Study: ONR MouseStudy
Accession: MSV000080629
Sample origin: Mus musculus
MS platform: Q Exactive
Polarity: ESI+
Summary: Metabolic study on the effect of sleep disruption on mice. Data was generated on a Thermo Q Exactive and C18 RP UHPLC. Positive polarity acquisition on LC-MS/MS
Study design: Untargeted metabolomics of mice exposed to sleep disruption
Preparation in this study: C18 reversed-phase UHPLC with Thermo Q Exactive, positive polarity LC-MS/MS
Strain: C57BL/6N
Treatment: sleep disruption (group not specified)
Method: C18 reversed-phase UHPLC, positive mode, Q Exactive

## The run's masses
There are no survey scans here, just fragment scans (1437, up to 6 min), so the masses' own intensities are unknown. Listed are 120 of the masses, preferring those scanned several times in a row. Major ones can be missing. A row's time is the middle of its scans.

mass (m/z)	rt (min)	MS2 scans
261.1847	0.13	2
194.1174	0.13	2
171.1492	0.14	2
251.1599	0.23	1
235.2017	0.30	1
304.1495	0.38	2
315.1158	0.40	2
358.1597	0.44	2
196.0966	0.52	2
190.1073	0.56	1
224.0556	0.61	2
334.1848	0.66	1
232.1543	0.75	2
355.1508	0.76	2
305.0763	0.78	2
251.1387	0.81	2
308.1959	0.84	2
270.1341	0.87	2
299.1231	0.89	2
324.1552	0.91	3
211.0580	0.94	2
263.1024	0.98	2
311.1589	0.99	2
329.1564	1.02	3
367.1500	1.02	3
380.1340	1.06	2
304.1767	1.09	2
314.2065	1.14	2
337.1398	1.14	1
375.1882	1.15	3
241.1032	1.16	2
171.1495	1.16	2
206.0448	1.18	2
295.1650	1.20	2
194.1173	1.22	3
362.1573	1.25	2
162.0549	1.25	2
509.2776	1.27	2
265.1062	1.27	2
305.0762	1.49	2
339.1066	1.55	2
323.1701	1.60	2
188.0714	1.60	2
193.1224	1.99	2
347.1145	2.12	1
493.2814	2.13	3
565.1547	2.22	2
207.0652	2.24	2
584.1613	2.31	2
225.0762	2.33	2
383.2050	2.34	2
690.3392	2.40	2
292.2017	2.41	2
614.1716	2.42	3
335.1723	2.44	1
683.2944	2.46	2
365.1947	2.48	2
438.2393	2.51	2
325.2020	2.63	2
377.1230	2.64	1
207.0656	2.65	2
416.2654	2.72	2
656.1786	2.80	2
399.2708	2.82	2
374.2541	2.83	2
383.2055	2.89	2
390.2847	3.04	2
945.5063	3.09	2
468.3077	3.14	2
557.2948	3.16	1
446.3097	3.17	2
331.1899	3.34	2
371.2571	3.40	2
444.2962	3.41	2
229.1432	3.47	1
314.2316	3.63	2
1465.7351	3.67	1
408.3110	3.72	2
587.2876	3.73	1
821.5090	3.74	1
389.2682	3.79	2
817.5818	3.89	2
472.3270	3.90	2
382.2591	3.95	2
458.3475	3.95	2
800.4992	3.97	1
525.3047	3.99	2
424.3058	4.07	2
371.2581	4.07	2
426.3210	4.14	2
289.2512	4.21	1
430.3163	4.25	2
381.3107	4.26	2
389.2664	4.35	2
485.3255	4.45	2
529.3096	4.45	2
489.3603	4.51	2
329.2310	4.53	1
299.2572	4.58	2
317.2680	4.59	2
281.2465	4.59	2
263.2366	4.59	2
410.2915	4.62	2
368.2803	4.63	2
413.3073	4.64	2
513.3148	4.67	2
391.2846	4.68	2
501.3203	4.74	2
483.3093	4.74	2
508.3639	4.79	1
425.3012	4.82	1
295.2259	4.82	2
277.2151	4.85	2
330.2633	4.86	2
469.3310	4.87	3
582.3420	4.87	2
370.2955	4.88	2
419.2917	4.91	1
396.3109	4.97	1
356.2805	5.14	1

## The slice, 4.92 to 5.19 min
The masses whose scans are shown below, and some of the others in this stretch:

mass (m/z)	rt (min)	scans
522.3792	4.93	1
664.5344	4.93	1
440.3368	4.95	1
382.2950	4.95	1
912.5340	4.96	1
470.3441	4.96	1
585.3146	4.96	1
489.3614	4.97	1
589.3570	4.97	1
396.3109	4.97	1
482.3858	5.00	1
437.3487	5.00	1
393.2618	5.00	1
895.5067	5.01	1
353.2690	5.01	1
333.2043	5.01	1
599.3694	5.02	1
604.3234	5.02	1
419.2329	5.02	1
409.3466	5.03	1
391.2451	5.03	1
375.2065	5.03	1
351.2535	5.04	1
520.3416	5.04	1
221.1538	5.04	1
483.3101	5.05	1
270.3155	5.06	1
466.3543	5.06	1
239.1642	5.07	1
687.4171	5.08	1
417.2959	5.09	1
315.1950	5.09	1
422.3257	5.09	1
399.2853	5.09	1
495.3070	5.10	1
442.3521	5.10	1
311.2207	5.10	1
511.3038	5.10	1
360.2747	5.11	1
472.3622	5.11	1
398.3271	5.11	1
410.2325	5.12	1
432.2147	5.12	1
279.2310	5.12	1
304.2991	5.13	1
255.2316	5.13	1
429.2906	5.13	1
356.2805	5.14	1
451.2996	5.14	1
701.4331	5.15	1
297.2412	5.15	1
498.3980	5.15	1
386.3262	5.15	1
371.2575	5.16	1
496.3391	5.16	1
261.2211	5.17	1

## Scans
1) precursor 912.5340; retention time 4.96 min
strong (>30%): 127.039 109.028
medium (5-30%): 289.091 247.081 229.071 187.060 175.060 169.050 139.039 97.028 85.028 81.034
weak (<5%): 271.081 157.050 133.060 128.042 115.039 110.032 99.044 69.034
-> Ion C47H78NO16+, likely [M+NH4]+ of C47H74O16; structure open. (p = 0.90).
Annotated peaks: 289.091 = C12H17O8+; 247.081 = C10H15O7+; 229.071 = C10H13O6+; 187.060 = C8H11O5+; 175.060 = C7H11O5+; 169.050 = C8H9O4+; 139.039 = C7H7O3+; 127.039 = C6H7O3+; 109.028 = C6H5O2+; 97.028 = C5H5O2+; 85.028 = C4H5O2+; 81.034 = C5H5O+

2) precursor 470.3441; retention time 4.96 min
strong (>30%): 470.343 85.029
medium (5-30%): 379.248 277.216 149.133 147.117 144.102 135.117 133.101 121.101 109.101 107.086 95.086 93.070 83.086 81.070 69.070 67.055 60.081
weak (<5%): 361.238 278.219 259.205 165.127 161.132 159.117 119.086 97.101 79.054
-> By mass alone: 149.133 C11H17+, 147.117 C11H15+, 135.117 C10H15+, 133.101 C10H13+, 109.101 C8H13+, 107.086 C8H11+, 95.086 C7H11+, 93.070 C7H9+, 85.029 C4H5O2+, 83.086 C6H11+, 81.070 C6H9+, 69.070 C5H9+, 67.055 C5H7+, 60.081 C3H10N+. Formula: undetermined. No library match.

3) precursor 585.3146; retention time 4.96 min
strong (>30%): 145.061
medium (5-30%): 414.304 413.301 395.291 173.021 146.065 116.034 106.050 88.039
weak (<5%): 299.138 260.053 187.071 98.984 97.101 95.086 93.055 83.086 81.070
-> Ion C25H50N2O11P+, likely [M+H]+ of C25H49N2O11P; structure open. (p = 0.73).
Candidates for C25H49N2O11P [M+H]+, with the chance of each: CC(C)CCCCCCCCCCCC(O)CC(=O)NCC(=O)NC(COP(=O)(O)OCC(O)CO)C(=O)O (in silico): 15%; other: 85%
Annotated peaks: 187.071 = C7H11N2O4+; 173.021 = C3H10O6P+; 145.061 = C5H9N2O3+; 116.034 = C4H6NO3+; 106.050 = C3H8NO3+; 98.984 = H4O4P+; 88.039 = C3H6NO2+

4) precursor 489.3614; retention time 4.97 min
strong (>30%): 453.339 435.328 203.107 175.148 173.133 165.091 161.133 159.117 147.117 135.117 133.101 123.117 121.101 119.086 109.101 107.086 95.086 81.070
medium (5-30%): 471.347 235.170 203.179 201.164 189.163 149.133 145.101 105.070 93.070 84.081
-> Neutral losses: 2 H2O to 453.339. By mass alone: 173.133 C13H17+, 161.133 C12H17+, 159.117 C12H15+, 149.133 C11H17+, 147.117 C11H15+, 145.101 C11H13+, 135.117 C10H15+, 133.101 C10H13+, 123.117 C9H15+, 119.086 C9H11+, 109.101 C8H13+, 107.086 C8H11+, 105.070 C8H9+, 95.086 C7H11+, 93.070 C7H9+, 84.081 C5H10N+, 81.070 C6H9+. Formula: undetermined. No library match.

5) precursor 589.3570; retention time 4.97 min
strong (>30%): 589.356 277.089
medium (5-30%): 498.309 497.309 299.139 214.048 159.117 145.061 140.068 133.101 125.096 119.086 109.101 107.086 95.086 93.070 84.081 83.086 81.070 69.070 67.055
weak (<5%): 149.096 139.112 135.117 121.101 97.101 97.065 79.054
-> By mass alone: 159.117 C12H15+, 135.117 C10H15+, 133.101 C10H13+, 119.086 C9H11+, 109.101 C8H13+, 107.086 C8H11+, 97.101 C7H13+, 95.086 C7H11+, 93.070 C7H9+, 84.081 C5H10N+, 83.086 C6H11+, 81.070 C6H9+, 79.054 C6H7+, 69.070 C5H9+, 67.055 C5H7+. Formula: undetermined. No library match.

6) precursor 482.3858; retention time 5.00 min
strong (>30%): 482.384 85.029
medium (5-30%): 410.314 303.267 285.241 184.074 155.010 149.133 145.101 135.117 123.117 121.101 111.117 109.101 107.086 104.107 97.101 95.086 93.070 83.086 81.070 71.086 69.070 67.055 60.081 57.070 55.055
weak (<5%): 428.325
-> Fragments are those of a acylcarnitine. Mass fits CAR 21:2;O, C28H51NO5, as [M+H]+. The places of the oxygens and of any double bond are not determined.
Annotated peaks: 482.384 = precursor; 303.267 = C21H35O+ (C7H17NO4 lost); 285.241 = C17H33O3+ (C11H19NO2 lost); 149.133 = C11H17+; 145.101 = C11H13+; 135.117 = C10H15+; 123.117 = C9H15+; 111.117 = C8H15+; 109.101 = C8H13+; 107.086 = C8H11+; 104.107 = C5H14NO+; 97.101 = C7H13+; 95.086 = C7H11+; 93.070 = C7H9+; 85.029 = C4H5O2+; 83.086 = C6H11+; 81.070 = C6H9+; 71.086 = C5H11+; 69.070 = C5H9+; 67.055 = C5H7+; 60.081 = C3H10N+; 57.070 = C4H9+; 55.055 = C4H7+

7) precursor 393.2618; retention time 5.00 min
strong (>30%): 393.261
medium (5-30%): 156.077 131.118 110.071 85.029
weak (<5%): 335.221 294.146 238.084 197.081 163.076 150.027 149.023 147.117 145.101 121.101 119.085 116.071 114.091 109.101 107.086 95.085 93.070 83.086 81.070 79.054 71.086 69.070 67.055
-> Ion C21H38NaO5+, likely [M+Na]+ of C21H38O5; structure open. A better scan would help confirm this. (p = 0.79).
Candidates for C21H38O5 [M+Na]+, with the chance of each: 2-(2,3-dihydroxypropoxy)octadeca-9,12-dienoic acid, CCCCCC=CCC=CCCCCCCC(OCC(O)CO)C(=O)O: 5%; 3-(2,3-dihydroxypropoxy)octadeca-9,12-dienoic acid, CCCCCC=CCC=CCCCCCC(CC(=O)O)OCC(O)CO: 3%; other: 92%
Annotated peaks: 393.261 = precursor; 197.081 = C10H13O4+; 163.076 = C10H11O2+; 147.117 = C11H15+; 145.101 = C11H13+; 119.085 = C9H11+; 109.101 = C8H13+; 107.086 = C8H11+; 95.085 = C7H11+; 93.070 = C7H9+; 85.029 = C4H5O2+; 83.086 = C6H11+; 81.070 = C6H9+; 79.054 = C6H7+; 71.086 = C5H11+; 69.070 = C5H9+; 67.055 = C5H7+

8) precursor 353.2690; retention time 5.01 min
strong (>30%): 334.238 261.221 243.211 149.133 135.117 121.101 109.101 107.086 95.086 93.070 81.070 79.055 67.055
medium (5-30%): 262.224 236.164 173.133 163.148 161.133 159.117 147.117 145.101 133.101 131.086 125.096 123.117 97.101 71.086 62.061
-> Tentatively the lipid MG 18:3 (C21H36O4, [M+H]+). (p = 0.57).
Annotated peaks: 261.221 = C18H29O+ (C3H8O3 lost); 243.211 = C18H27+; 173.133 = C13H17+; 163.148 = C12H19+ (C9H18O4 lost); 161.133 = C12H17+ (C9H20O4 lost); 159.117 = C12H15+; 149.133 = C11H17+; 147.117 = C11H15+; 145.101 = C11H13+; 135.117 = C10H15+; 133.101 = C10H13+; 131.086 = C10H11+; 125.096 = C8H13O+; 123.117 = C9H15+; 109.101 = C8H13+; 107.086 = C8H11+; 97.101 = C7H13+; 95.086 = C7H11+; 93.070 = C7H9+; 81.070 = C6H9+; 79.055 = C6H7+; 71.086 = C5H11+; 67.055 = C5H7+

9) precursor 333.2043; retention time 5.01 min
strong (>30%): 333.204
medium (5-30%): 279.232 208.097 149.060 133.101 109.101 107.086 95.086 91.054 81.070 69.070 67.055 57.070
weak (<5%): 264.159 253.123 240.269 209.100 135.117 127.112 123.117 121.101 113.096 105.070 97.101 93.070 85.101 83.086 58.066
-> Tentative composition C18H30NaO4+. (p = 0.59).
Annotated peaks: 333.204 = precursor; 149.060 = C9H9O2+; 135.117 = C10H15+ (C8H15NaO4 lost); 133.101 = C10H13+; 127.112 = C8H15O+; 123.117 = C9H15+; 113.096 = C7H13O+; 109.101 = C8H13+; 107.086 = C8H11+; 105.070 = C8H9+; 97.101 = C7H13+; 95.086 = C7H11+; 93.070 = C7H9+; 91.054 = C7H7+; 85.101 = C6H13+; 83.086 = C6H11+; 81.070 = C6H9+; 69.070 = C5H9+; 67.055 = C5H7+; 57.070 = C4H9+

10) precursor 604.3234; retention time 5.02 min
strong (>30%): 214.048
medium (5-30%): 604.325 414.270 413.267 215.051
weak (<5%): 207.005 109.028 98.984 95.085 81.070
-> Ion C34H47NNaO7+, likely [M+Na]+ of C34H47NO7; structure open. A better scan would help confirm this. (p = 0.78).
Candidates for C34H47NO7 [M+Na]+, with the chance of each: CC(CCC(=O)O)C1CCC2C3C(O)CC4CC(OC(=O)CC5C(=O)Nc6ccccc65)CCC4(C)C3CC(O)C12C (in silico): 14%; other: 86%
Annotated peaks: 604.325 = precursor; 214.048 = C10H9NNaO3+

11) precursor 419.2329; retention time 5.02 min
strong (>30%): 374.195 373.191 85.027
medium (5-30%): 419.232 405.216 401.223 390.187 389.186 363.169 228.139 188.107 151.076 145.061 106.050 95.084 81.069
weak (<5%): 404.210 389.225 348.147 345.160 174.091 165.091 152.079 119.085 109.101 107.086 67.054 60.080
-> Tentative composition C26H31N2O3+. (p = 0.50).
Annotated peaks: 419.232 = precursor; 405.216 = C25H29N2O3+ (CH2 lost); 401.223 = C26H29N2O2+ (H2O lost); 389.225 = C25H29N2O2+ (CH2O lost); 389.186 = C24H25N2O3+ (C2H6 lost); 373.191 = C24H25N2O2+ (C2H6O lost); 363.169 = C22H23N2O3+ (C4H8 lost); 345.160 = C22H21N2O2+ (C4H10O lost); 228.139 = C15H18NO+ (C11H13NO2 lost); 188.107 = C12H14NO+; 151.076 = C9H11O2+; 145.061 = C5H9N2O3+; 109.101 = C8H13+; 106.050 = C3H8NO3+; 81.069 = C6H9+; 67.054 = C5H7+; 60.080 = C3H10N+

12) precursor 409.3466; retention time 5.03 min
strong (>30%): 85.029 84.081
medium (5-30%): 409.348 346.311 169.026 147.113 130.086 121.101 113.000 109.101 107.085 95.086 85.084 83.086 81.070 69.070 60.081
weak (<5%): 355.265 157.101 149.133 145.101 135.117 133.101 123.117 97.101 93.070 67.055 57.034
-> By mass alone: 109.101 C8H13+, 107.085 C8H11+, 95.086 C7H11+, 85.029 C4H5O2+, 84.081 C5H10N+, 83.086 C6H11+, 81.070 C6H9+, 69.070 C5H9+, 60.081 C3H10N+. Formula: undetermined. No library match.

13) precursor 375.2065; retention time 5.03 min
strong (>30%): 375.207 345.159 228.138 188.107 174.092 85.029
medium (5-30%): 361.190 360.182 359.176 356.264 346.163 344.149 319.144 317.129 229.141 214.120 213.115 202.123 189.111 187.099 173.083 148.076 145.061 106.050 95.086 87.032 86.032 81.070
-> Tentative composition C24H27N2O2+. (p = 0.74).
Annotated peaks: 375.207 = precursor; 361.190 = C23H25N2O2+ (CH2 lost); 360.182 = C23H24N2O2+•; 359.176 = C23H23N2O2+ (CH4 lost); 345.159 = C22H21N2O2+ (C2H6 lost); 319.144 = C20H19N2O2+ (C4H8 lost); 317.129 = C20H17N2O2+ (C4H10 lost); 228.138 = C15H18NO+ (C9H9NO lost); 213.115 = C14H15NO+•; 202.123 = C13H16NO+ (C11H11NO lost); 188.107 = C12H14NO+ (C12H13NO lost); 174.092 = C11H12NO+; 148.076 = C9H10NO+; 95.086 = C7H11+; 85.029 = C4H5O2+; 81.070 = C6H9+

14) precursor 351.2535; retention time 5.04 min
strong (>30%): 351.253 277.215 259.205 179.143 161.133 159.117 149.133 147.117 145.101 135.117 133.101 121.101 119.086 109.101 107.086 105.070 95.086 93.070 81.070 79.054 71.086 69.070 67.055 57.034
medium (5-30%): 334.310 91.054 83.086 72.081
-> Tentatively the lipid MG 18:4 (C21H34O4, [M+H]+). (p = 0.67).
Annotated peaks: 351.253 = precursor; 277.215 = C18H29O2+ (C3H6O2 lost); 259.205 = C18H27O+ (C3H8O3 lost); 179.143 = C12H19O+ (C9H16O3 lost); 161.133 = C12H17+ (C9H18O4 lost); 159.117 = C12H15+ (C9H20O4 lost); 149.133 = C11H17+; 147.117 = C11H15+; 145.101 = C11H13+; 135.117 = C10H15+; 133.101 = C10H13+; 119.086 = C9H11+; 109.101 = C8H13+; 107.086 = C8H11+; 105.070 = C8H9+; 95.086 = C7H11+; 93.070 = C7H9+; 91.054 = C7H7+; 83.086 = C6H11+; 81.070 = C6H9+; 79.054 = C6H7+; 71.086 = C5H11+; 69.070 = C5H9+; 67.055 = C5H7+; 57.034 = C3H5O+

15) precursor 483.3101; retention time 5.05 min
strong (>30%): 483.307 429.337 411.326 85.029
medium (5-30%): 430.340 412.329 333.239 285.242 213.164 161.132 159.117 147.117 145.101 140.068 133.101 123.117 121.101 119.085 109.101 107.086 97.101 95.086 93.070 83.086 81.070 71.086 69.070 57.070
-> Tentative composition C28H44NaO5+. (p = 0.50).
Annotated peaks: 483.307 = precursor; 333.239 = C19H34NaO3+ (C9H10O2 lost); 285.242 = C17H33O3+ (C11H11NaO2 lost); 213.164 = C16H21+; 161.132 = C12H17+; 159.117 = C12H15+; 147.117 = C11H15+; 145.101 = C11H13+; 133.101 = C10H13+; 123.117 = C9H15+; 119.085 = C9H11+; 109.101 = C8H13+; 107.086 = C8H11+; 97.101 = C7H13+; 95.086 = C7H11+; 93.070 = C7H9+; 85.029 = C4H5O2+; 83.086 = C6H11+; 81.070 = C6H9+; 71.086 = C5H11+; 69.070 = C5H9+; 57.070 = C4H9+

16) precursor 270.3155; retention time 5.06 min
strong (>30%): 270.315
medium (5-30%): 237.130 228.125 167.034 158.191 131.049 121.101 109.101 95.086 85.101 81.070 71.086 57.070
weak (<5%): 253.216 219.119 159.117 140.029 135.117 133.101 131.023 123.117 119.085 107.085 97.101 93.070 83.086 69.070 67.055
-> Tentative composition C18H40N+. May be an in-source fragment.

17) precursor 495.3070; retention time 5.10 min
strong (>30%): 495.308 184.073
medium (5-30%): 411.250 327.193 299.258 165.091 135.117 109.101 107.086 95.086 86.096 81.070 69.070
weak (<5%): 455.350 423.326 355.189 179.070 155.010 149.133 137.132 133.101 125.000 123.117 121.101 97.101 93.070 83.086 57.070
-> By mass alone: 135.117 C10H15+, 123.117 C9H15+, 109.101 C8H13+, 107.086 C8H11+, 95.086 C7H11+, 93.070 C7H9+, 86.096 C5H12N+, 83.086 C6H11+, 81.070 C6H9+, 69.070 C5H9+. Formula: undetermined. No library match.

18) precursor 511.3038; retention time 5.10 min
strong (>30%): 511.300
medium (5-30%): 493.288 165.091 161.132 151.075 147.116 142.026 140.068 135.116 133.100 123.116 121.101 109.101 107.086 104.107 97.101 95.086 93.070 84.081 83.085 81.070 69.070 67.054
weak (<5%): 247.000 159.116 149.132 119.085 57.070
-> By mass alone: 161.132 C12H17+, 159.116 C12H15+, 149.132 C11H17+, 147.116 C11H15+, 135.116 C10H15+, 133.100 C10H13+, 123.116 C9H15+, 119.085 C9H11+, 109.101 C8H13+, 107.086 C8H11+, 104.107 C5H14NO+, 97.101 C7H13+, 95.086 C7H11+, 93.070 C7H9+, 84.081 C5H10N+, 83.085 C6H11+, 81.070 C6H9+, 69.070 C5H9+, 67.054 C5H7+, 57.070 C4H9+. Formula: undetermined. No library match.

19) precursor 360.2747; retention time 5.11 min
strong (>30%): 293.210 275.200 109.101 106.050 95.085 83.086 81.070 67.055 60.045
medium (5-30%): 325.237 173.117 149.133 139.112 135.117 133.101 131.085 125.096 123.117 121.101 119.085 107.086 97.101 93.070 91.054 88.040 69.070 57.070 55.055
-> Tentative composition C19H38NO5+. (p = 0.65).
Annotated peaks: 325.237 = C19H33O4+ (H2O + NH3 lost); 293.210 = C18H29O3+; 275.200 = C18H27O2+; 173.117 = C9H17O3+ (C10H21NO2 lost); 149.133 = C11H17+; 139.112 = C9H15O+; 135.117 = C10H15+; 133.101 = C10H13+; 131.085 = C10H11+; 125.096 = C8H13O+; 123.117 = C9H15+; 119.085 = C9H11+; 109.101 = C8H13+; 107.086 = C8H11+; 97.101 = C7H13+; 95.085 = C7H11+; 93.070 = C7H9+; 91.054 = C7H7+; 83.086 = C6H11+; 81.070 = C6H9+; 69.070 = C5H9+; 67.055 = C5H7+; 57.070 = C4H9+; 55.055 = C4H7+

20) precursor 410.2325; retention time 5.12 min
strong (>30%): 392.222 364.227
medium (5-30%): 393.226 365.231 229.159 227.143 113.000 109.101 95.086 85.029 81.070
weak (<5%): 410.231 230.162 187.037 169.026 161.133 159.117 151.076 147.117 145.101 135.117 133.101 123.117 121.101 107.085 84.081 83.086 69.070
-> Tentative composition C25H32NO4+. (p = 0.50).
Annotated peaks: 410.231 = precursor; 392.222 = C25H30NO3+ (H2O lost); 364.227 = C24H30NO2+ (CH2O2 lost); 229.159 = C16H21O+ (C9H11NO3 lost); 227.143 = C16H19O+ (C9H13NO3 lost); 159.117 = C12H15+; 151.076 = C9H11O2+; 109.101 = C8H13+; 95.086 = C7H11+; 85.029 = C4H5O2+; 81.070 = C6H9+

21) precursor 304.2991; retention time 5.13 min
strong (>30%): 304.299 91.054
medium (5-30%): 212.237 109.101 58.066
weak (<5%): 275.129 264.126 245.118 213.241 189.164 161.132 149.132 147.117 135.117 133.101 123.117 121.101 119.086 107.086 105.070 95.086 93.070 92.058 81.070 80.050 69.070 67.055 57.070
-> [M]+ of C21H38N; probably Benzododecinium, CCCCCCCCCCCC[N+](C)(C)Cc1ccccc1 or a near isomer. (p = 0.90). Class: Benzene and substituted derivatives.
Annotated peaks: 304.299 = precursor; 212.237 = C14H30N+ (C7H8 lost); 147.117 = C11H15+ (C10H23N lost); 135.117 = C10H15+ (C11H23N lost); 119.086 = C9H11+ (C12H27N lost); 109.101 = C8H13+ (C13H25N lost); 107.086 = C8H11+ (C13H27N lost); 95.086 = C7H11+; 93.070 = C7H9+; 91.054 = C7H7+; 81.070 = C6H9+; 80.050 = C5H6N+; 69.070 = C5H9+; 58.066 = C3H8N+

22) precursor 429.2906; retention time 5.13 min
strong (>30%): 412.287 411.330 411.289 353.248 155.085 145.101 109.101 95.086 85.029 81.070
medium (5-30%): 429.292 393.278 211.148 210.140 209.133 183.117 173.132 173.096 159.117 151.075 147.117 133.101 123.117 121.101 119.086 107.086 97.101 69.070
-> By mass alone: 173.132 C13H17+, 159.117 C12H15+, 155.085 C12H11+, 147.117 C11H15+, 145.101 C11H13+, 133.101 C10H13+, 123.117 C9H15+, 119.086 C9H11+, 109.101 C8H13+, 107.086 C8H11+, 97.101 C7H13+, 95.086 C7H11+, 85.029 C4H5O2+, 81.070 C6H9+, 69.070 C5H9+. Formula: undetermined. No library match.

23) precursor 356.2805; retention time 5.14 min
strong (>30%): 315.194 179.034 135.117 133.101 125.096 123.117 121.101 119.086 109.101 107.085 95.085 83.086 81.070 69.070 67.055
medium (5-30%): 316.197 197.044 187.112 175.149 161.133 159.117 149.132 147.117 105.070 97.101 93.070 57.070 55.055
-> Ion C20H38NO4+, likely [M+NH4]+ of C20H34O4; structure open. (p = 0.87).
Annotated peaks: 187.112 = C13H15O+; 175.149 = C13H19+; 161.133 = C12H17+; 159.117 = C12H15+; 149.132 = C11H17+; 147.117 = C11H15+; 135.117 = C10H15+; 133.101 = C10H13+; 125.096 = C8H13O+; 123.117 = C9H15+; 119.086 = C9H11+; 109.101 = C8H13+; 107.085 = C8H11+; 105.070 = C8H9+; 97.101 = C7H13+; 95.085 = C7H11+; 93.070 = C7H9+; 83.086 = C6H11+; 81.070 = C6H9+; 69.070 = C5H9+; 67.055 = C5H7+; 57.070 = C4H9+; 55.055 = C4H7+

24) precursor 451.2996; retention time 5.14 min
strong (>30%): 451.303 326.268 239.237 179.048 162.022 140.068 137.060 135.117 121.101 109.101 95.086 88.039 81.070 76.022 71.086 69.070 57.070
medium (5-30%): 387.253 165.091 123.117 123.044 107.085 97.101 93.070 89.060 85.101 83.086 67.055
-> Tentative composition C24H44NaO6+. A better scan would help confirm this. (p = 0.64).
Annotated peaks: 451.303 = precursor; 239.237 = C16H31O+; 165.091 = C10H13O2+; 137.060 = C8H9O2+; 135.117 = C10H15+; 123.117 = C9H15+; 123.044 = C7H7O2+; 109.101 = C8H13+; 107.085 = C8H11+; 97.101 = C7H13+; 95.086 = C7H11+; 93.070 = C7H9+; 85.101 = C6H13+; 83.086 = C6H11+; 81.070 = C6H9+; 71.086 = C5H11+; 69.070 = C5H9+; 67.055 = C5H7+; 57.070 = C4H9+

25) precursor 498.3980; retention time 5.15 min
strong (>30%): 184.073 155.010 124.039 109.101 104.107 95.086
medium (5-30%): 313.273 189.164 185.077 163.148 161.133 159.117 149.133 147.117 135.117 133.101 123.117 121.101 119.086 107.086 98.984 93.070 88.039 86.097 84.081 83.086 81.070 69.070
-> By mass alone: 163.148 C12H19+, 161.133 C12H17+, 159.117 C12H15+, 149.133 C11H17+, 147.117 C11H15+, 135.117 C10H15+, 133.101 C10H13+, 123.117 C9H15+, 119.086 C9H11+, 109.101 C8H13+, 107.086 C8H11+, 104.107 C5H14NO+, 95.086 C7H11+, 93.070 C7H9+, 88.039 C3H6NO2+, 86.097 C5H12N+, 84.081 C5H10N+, 83.086 C6H11+, 81.070 C6H9+, 69.070 C5H9+. Formula: undetermined. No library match.

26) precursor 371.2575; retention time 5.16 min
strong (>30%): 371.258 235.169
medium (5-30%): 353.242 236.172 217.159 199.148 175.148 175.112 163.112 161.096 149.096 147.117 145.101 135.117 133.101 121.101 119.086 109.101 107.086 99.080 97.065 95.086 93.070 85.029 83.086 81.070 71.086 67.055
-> [M+H]+ of C24H34O3, probably 3-oxochola-4,6-dien-24-oate, CC(CCC(=O)O)C1CCC2C3C=CC4=CC(=O)CCC4(C)C3CCC12C. (p = 0.86).
Candidates for C24H34O3 [M+H]+, with the chance of each: 3-oxochola-4,6-dien-24-oate, CC(CCC(=O)O)C1CCC2C3C=CC4=CC(=O)CCC4(C)C3CCC12C: 86%; other: 14%
Annotated peaks: 371.258 = precursor; 235.169 = C15H23O2+ (C9H12O lost); 217.159 = C15H21O+ (C9H14O2 lost); 199.148 = C15H19+ (C9H16O3 lost); 175.148 = C13H19+ (C11H16O3 lost); 175.112 = C12H15O+ (C12H20O2 lost); 163.112 = C11H15O+; 161.096 = C11H13O+; 149.096 = C10H13O+; 147.117 = C11H15+; 145.101 = C11H13+; 135.117 = C10H15+; 133.101 = C10H13+; 119.086 = C9H11+; 109.101 = C8H13+; 107.086 = C8H11+; 99.080 = C6H11O+; 97.065 = C6H9O+; 95.086 = C7H11+; 93.070 = C7H9+; 85.029 = C4H5O2+; 83.086 = C6H11+; 81.070 = C6H9+; 71.086 = C5H11+; 67.055 = C5H7+

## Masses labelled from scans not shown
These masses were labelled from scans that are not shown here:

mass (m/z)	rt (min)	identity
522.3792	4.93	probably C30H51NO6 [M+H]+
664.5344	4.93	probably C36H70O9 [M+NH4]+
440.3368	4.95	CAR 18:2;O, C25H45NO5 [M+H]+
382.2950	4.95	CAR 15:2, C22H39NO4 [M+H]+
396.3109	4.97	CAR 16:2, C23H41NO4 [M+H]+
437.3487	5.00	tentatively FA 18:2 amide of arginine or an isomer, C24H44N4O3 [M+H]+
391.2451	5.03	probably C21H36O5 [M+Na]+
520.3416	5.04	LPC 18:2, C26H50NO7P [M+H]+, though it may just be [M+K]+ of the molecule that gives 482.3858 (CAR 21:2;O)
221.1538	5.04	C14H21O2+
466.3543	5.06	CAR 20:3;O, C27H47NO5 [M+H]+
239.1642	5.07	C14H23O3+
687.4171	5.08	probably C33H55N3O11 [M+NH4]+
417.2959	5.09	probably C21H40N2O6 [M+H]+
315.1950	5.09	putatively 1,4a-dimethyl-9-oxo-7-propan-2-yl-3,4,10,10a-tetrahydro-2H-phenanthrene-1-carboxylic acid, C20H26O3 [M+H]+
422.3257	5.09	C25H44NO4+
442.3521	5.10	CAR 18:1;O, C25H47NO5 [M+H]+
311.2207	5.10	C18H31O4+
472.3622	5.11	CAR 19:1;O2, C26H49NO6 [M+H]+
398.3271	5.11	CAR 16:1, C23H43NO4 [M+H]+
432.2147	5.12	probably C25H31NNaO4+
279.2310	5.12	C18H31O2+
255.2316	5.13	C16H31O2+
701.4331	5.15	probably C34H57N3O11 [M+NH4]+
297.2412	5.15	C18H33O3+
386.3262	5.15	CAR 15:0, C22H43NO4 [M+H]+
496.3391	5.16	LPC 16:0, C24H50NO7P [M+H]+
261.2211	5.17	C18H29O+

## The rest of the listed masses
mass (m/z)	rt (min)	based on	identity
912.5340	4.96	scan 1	probably C47H74O16 [M+NH4]+
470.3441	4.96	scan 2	unknown
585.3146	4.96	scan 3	probably C25H49N2O11P [M+H]+
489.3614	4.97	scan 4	unknown
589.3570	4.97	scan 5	unknown
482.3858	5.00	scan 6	CAR 21:2;O, C28H51NO5 [M+H]+
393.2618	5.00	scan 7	probably C21H38O5 [M+Na]+
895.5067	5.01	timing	probably [M+H]+ of the molecule that gives 912.5340 (C47H74O16)
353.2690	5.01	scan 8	tentatively MG 18:3, C21H36O4 [M+H]+
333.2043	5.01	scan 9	tentatively C18H30NaO4+
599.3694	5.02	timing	probably [M+NH4]+ of the molecule that gives 604.3234 (C34H47NO7)
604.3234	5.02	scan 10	probably C34H47NO7 [M+Na]+
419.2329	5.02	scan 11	tentatively C26H31N2O3+
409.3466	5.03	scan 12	unknown
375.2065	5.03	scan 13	tentatively C24H27N2O2+
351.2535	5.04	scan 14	tentatively MG 18:4, C21H34O4 [M+H]+
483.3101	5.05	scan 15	tentatively C28H44NaO5+
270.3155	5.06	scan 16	tentatively C18H40N+
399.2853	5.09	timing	probably [M+H-H2O]+ of the molecule that gives 417.2959 (C21H40N2O6)
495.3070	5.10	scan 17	unknown
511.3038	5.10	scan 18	unknown
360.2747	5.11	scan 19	tentatively C19H38NO5+
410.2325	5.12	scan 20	tentatively C25H32NO4+
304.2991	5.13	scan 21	likely Benzododecinium or an isomer, C21H38N [M]+, usually a lab contaminant
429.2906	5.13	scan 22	unknown
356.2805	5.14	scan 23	probably C20H34O4 [M+NH4]+
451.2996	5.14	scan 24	tentatively C24H44NaO6+
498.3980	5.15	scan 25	unknown
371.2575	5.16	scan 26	likely 3-oxochola-4,6-dien-24-oate, C24H34O3 [M+H]+

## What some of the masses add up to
- At 4.96 min, 2 masses probably come from one molecule, C47H74O16: 912.5340 [M+NH4]+ and 895.5067 [M+H]+.
- At 5.02 min, 2 masses probably come from one molecule, C34H47NO7: 604.3234 [M+Na]+ and 599.3694 [M+NH4]+.
- At 5.09 min, 2 masses probably come from one molecule, C21H40N2O6: 417.2959 [M+H]+ and 399.2853 [M+H-H2O]+.